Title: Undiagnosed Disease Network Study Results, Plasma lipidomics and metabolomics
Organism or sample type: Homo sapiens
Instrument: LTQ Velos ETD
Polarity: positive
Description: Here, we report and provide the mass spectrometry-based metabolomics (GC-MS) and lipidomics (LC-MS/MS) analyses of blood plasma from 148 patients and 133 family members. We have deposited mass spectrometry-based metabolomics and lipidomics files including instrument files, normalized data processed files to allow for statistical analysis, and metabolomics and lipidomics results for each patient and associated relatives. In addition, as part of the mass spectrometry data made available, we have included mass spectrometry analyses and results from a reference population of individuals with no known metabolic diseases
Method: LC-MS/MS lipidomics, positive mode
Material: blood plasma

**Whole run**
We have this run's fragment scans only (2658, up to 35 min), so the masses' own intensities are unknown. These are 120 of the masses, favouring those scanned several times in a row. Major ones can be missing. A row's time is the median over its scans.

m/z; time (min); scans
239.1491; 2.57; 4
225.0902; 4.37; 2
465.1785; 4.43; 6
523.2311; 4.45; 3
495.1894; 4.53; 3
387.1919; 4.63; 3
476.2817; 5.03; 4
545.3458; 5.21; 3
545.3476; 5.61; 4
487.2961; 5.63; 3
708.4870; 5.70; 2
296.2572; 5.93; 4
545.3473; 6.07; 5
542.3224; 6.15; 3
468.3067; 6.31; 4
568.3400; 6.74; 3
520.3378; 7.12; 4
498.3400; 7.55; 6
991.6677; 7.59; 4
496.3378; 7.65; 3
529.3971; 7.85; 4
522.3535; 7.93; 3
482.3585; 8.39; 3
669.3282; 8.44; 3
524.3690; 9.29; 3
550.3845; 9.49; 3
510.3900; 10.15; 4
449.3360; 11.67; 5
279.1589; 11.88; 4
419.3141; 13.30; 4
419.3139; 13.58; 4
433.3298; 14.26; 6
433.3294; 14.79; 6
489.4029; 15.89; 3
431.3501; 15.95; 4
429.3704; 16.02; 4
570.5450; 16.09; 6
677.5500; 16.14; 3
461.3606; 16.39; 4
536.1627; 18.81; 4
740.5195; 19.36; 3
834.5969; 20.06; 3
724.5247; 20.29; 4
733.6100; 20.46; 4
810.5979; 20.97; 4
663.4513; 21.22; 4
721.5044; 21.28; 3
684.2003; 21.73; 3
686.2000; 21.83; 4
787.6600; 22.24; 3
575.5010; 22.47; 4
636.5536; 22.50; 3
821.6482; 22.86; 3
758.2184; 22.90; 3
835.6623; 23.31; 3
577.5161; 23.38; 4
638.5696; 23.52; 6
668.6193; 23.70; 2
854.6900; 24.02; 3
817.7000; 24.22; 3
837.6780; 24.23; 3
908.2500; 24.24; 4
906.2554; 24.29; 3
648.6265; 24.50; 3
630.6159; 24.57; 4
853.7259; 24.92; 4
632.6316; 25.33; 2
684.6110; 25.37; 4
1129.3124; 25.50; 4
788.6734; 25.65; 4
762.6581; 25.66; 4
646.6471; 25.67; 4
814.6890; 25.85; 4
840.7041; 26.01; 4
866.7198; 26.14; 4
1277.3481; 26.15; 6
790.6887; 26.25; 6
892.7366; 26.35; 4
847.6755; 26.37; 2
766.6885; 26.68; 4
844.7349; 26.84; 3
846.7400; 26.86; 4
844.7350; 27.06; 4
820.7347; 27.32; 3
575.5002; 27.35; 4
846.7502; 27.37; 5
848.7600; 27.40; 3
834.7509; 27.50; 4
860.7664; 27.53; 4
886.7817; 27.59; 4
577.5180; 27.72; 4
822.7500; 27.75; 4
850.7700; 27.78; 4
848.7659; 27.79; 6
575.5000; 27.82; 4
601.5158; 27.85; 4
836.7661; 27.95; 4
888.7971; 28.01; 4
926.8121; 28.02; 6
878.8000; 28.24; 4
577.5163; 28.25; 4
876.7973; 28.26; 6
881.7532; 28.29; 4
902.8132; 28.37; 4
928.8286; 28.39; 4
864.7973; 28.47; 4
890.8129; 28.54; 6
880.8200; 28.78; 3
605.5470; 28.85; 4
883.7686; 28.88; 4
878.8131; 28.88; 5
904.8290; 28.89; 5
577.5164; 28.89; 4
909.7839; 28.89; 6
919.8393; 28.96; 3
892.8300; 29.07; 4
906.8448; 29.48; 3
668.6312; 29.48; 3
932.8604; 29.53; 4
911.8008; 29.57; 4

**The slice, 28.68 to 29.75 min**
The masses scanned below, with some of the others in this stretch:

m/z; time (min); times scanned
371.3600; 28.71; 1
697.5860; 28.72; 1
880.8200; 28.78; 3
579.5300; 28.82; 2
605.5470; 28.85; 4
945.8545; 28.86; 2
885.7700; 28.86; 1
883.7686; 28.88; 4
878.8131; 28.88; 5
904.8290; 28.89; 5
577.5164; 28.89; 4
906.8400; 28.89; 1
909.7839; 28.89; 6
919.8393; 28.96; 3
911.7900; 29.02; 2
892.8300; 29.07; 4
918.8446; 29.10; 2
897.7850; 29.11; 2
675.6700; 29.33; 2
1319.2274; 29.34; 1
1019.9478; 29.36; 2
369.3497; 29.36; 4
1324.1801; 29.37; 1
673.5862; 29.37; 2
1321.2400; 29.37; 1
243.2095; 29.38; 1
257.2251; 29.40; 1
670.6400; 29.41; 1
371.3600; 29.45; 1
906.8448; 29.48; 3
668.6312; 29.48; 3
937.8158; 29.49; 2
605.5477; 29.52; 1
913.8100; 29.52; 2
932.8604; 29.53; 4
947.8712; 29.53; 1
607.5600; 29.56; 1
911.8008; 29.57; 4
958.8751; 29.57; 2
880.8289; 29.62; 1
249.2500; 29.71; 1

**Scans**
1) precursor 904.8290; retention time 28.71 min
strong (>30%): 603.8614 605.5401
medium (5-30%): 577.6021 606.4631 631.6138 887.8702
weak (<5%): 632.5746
The ion is C57H110NO6+.

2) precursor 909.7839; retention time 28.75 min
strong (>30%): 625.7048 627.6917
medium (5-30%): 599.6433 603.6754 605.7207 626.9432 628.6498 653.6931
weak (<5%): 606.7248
The ion is C57H106NaO6+. A better scan would help confirm this.

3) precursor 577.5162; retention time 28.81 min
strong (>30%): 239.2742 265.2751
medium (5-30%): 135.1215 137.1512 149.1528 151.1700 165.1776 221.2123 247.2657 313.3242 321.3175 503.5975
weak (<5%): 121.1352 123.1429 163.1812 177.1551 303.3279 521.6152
The ion is C37H69O4+. A better scan would help confirm this.

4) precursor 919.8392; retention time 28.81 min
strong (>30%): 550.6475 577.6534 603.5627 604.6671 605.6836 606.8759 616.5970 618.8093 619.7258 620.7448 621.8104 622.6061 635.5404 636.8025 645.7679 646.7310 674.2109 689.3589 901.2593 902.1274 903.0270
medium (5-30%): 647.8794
Best ion formula, uncertain: C57H111N2O6+. Another ion of the same compound would help confirm this.

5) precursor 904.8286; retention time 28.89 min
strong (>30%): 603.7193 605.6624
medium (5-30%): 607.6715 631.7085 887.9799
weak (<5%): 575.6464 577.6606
Best ion formula, uncertain: C57H110NO6+. A better scan would help confirm this.

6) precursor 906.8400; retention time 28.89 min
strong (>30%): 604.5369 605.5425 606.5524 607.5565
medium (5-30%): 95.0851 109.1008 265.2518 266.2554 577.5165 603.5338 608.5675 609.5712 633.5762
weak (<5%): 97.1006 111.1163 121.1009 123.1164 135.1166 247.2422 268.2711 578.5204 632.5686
Best ion formula, uncertain: C57H110NO6+. The selected precursor is its M+2 isotope peak.

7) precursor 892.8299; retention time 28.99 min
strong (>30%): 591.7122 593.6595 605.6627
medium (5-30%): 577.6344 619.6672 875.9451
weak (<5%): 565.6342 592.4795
The ion is C56H110NO6+. A better scan would help confirm this.

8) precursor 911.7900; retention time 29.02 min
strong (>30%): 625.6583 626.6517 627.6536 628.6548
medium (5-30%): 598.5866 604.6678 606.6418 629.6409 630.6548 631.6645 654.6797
The ion is C57H106NaO6+. The selected precursor is its M+2 isotope peak.

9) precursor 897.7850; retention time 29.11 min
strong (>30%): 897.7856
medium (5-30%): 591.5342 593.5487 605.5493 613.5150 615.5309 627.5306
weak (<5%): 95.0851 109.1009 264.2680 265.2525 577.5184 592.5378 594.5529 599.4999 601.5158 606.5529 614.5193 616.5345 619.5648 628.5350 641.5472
Ion C56H106NaO6+, likely [M+Na]+ of C56H106O6; structure open. (p = 0.82). Likely class: Glycerolipids.
Assigned peaks: 897.7856 precursor; 641.5472 C40H74NaO4+; 627.5306 C39H72NaO4+; 619.5648 C40H75O4+; 613.5150 C38H70NaO4+; 605.5493 C39H73O4+; 599.4999 C37H68NaO4+; 593.5487 C38H73O4+; 591.5342 C38H71O4+; 577.5184 C37H69O4+; 265.2525 C18H33O+; 109.1009 C8H13+; 95.0851 C7H11+

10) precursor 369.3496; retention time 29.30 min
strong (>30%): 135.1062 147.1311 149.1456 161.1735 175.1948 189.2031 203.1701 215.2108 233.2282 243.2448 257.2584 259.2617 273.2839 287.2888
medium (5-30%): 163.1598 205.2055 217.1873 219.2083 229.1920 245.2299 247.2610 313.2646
Best ion formula, uncertain: C27H45+. A better scan would help confirm this. Some main peaks are unassigned, so the spectrum may be mixed.

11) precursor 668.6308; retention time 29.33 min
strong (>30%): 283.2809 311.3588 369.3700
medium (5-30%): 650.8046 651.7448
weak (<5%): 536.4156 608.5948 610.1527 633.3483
[M+NH4]+ of CE 18:1, C45H78O2. A better scan would help confirm this. (p = 0.93).
Assigned peaks: 369.3700 C24H49O2+

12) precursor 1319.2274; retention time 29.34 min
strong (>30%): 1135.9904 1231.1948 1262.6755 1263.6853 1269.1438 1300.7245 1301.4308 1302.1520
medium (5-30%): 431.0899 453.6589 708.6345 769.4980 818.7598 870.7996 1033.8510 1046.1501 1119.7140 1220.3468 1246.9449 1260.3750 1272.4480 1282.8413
The ion is C90H160NO4+. Another ion of the same compound would help confirm this.

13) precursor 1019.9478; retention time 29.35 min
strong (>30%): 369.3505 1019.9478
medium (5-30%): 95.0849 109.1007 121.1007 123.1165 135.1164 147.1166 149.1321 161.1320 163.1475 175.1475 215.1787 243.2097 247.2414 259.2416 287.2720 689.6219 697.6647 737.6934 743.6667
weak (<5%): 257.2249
Ion C72H123O2+, likely [M+H]+ of C72H122O2; structure open. A better scan would help confirm this. (p = 0.71).
Structure candidates for C72H122O2 [M+H]+, most likely first: CC(C)CCCC(C)C1CCC2C3CC=C4CC(CCCCCCCCC=CCCCCCCCC(=O)OC5CCC6(C)C(=CCC7C6CCC6(C)C(C(C)CCCC(C)C)CCC76)C5)CCC4(C)C3CCC12C 0.25; not listed 0.75
Assigned peaks: 1019.9478 precursor; 743.6667 C52H87O2+; 737.6934 C54H89+; 697.6647 C51H85+; 689.6219 C48H81O2+; 369.3505 C27H45+; 287.2720 C21H35+; 259.2416 C19H31+; 257.2249 C19H29+; 247.2414 C18H31+; 243.2097 C18H27+; 215.1787 C16H23+; 175.1475 C13H19+; 163.1475 C12H19+; 161.1320 C12H17+; 149.1321 C11H17+; 147.1166 C11H15+; 135.1164 C10H15+; 123.1165 C9H15+; 121.1007 C9H13+; 109.1007 C8H13+; 95.0849 C7H11+

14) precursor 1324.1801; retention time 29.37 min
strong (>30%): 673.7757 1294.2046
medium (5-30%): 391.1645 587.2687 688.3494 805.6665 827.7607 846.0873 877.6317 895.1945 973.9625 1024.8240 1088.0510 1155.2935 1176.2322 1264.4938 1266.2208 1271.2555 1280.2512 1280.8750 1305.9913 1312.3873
Best ion formula, uncertain: C90H156NaO4+. Another ion of the same compound would help confirm this.

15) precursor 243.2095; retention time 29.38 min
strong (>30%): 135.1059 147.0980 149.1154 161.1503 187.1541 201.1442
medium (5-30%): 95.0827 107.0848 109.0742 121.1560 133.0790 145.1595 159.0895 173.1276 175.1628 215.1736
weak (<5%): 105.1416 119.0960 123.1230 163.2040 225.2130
The ion is C18H27+. A better scan would help confirm this. Some main peaks are unassigned, so the spectrum may be mixed.

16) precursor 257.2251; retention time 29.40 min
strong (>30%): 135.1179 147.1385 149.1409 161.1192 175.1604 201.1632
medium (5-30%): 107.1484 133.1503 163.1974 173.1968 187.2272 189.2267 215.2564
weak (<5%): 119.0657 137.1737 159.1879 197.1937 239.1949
The ion is C19H29+. A better scan would help confirm this. Some main peaks are unassigned, so the spectrum may be mixed.

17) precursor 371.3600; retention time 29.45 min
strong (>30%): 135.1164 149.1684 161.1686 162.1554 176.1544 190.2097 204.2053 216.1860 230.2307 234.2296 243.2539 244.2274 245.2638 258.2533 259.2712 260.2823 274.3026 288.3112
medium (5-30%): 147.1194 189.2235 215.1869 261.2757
Low-mass fragments fit 135.1164 C10H15+. No confident formula. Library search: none.

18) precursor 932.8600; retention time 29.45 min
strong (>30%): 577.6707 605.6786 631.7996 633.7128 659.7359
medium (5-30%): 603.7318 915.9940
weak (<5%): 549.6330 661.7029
Best ion formula, uncertain: C59H114NO6+.

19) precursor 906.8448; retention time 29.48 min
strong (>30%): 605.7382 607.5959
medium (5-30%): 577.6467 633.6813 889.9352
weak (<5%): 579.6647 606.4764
The ion is C57H112NO6+. A better scan would help confirm this.

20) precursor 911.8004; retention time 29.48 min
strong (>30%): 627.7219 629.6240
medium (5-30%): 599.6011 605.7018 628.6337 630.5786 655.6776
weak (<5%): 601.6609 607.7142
The ion is C57H108NaO6+. A better scan would help confirm this.

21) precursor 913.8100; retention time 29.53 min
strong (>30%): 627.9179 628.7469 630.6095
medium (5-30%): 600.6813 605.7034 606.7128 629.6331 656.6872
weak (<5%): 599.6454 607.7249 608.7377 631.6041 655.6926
Best ion formula, uncertain: C57H108NaO6+. The selected precursor is its M+2 isotope peak.

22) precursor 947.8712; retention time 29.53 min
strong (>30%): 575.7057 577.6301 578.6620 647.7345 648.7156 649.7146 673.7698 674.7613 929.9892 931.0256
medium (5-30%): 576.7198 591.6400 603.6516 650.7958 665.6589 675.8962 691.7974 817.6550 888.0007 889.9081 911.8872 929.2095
Best ion formula, uncertain: C59H115N2O6+. A better scan would help confirm this.

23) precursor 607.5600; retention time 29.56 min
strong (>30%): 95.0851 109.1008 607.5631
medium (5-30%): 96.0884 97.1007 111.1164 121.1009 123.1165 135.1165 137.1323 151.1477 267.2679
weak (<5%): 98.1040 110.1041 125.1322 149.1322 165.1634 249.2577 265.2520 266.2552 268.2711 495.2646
The ion is C39H75O4+. (p = 1.00). Likely class: Glycerolipids.
Assigned peaks: 607.5631 precursor; 267.2679 C18H35O+; 265.2520 C18H33O+; 249.2577 C18H33+; 165.1634 C12H21+; 151.1477 C11H19+; 149.1322 C11H17+; 137.1323 C10H17+; 135.1165 C10H15+; 125.1322 C9H17+; 123.1165 C9H15+; 121.1009 C9H13+; 111.1164 C8H15+; 109.1008 C8H13+; 97.1007 C7H13+; 95.0851 C7H11+

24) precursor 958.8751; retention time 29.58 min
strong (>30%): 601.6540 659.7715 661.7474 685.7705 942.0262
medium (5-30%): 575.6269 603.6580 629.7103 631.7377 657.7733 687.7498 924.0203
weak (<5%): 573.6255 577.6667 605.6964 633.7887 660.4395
Best ion formula, uncertain: C61H116NO6+.

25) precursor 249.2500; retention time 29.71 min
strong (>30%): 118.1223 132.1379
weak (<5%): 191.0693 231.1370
No confident formula. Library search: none.

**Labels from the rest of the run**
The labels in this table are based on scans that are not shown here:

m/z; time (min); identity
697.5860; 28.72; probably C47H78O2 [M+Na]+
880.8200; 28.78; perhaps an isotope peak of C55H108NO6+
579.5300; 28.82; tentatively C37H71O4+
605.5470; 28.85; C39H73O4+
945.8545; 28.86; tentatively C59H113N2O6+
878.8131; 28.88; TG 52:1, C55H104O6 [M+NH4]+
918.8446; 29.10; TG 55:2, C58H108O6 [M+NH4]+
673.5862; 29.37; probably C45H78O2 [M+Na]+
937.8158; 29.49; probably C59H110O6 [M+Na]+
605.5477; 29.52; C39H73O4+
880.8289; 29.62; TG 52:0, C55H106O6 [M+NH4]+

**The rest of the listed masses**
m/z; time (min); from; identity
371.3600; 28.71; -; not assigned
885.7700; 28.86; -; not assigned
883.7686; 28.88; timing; probably [M+Na]+ of the molecule that gives 878.8131 (TG 52:1)
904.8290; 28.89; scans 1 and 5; probably C57H110NO6+
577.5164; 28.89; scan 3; probably C37H69O4+
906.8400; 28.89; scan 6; perhaps an isotope peak of C57H110NO6+
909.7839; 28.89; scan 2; probably C57H106NaO6+
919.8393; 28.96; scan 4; tentatively C57H111N2O6+
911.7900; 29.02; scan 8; perhaps an isotope peak of C57H106NaO6+
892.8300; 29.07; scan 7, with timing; probably [M+NH4]+ of the molecule that gives 897.7850 (C56H106O6)
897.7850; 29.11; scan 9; probably C56H106O6 [M+Na]+
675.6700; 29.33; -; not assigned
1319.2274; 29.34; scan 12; probably C90H160NO4+
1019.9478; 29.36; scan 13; probably C72H122O2 [M+H]+
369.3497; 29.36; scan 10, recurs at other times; tentatively C27H45+ (the spectrum may be mixed) (perhaps background, or a peak's tail)
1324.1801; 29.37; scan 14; tentatively C90H156NaO4+
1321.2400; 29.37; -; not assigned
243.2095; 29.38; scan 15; probably C18H27+ (the spectrum may be mixed)
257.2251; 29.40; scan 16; probably C19H29+ (the spectrum may be mixed)
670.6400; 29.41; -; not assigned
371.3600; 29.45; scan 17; not assigned
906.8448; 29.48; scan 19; probably C57H112NO6+
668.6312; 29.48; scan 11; likely CE 18:1, C45H78O2 [M+NH4]+
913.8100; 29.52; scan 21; perhaps an isotope peak of C57H108NaO6+
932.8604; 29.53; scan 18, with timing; probably [M+NH4]+ of the molecule that gives 937.8158 (C59H110O6)
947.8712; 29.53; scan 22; tentatively C59H115N2O6+
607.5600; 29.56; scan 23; C39H75O4+
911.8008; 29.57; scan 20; probably C57H108NaO6+
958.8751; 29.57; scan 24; tentatively C61H116NO6+
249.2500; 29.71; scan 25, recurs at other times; not assigned (perhaps background, or a peak's tail)

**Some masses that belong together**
- At 28.88 min, 2 masses probably come from one molecule, TG 52:1 (C55H104O6): 878.8131 [M+NH4]+ and 883.7686 [M+Na]+.
- At 29.11 min, 2 masses probably come from one molecule, C56H106O6: 897.7850 [M+Na]+ and 892.8300 [M+NH4]+.
- At 29.49 min, 2 masses probably come from one molecule, C59H110O6: 937.8158 [M+Na]+ and 932.8604 [M+NH4]+.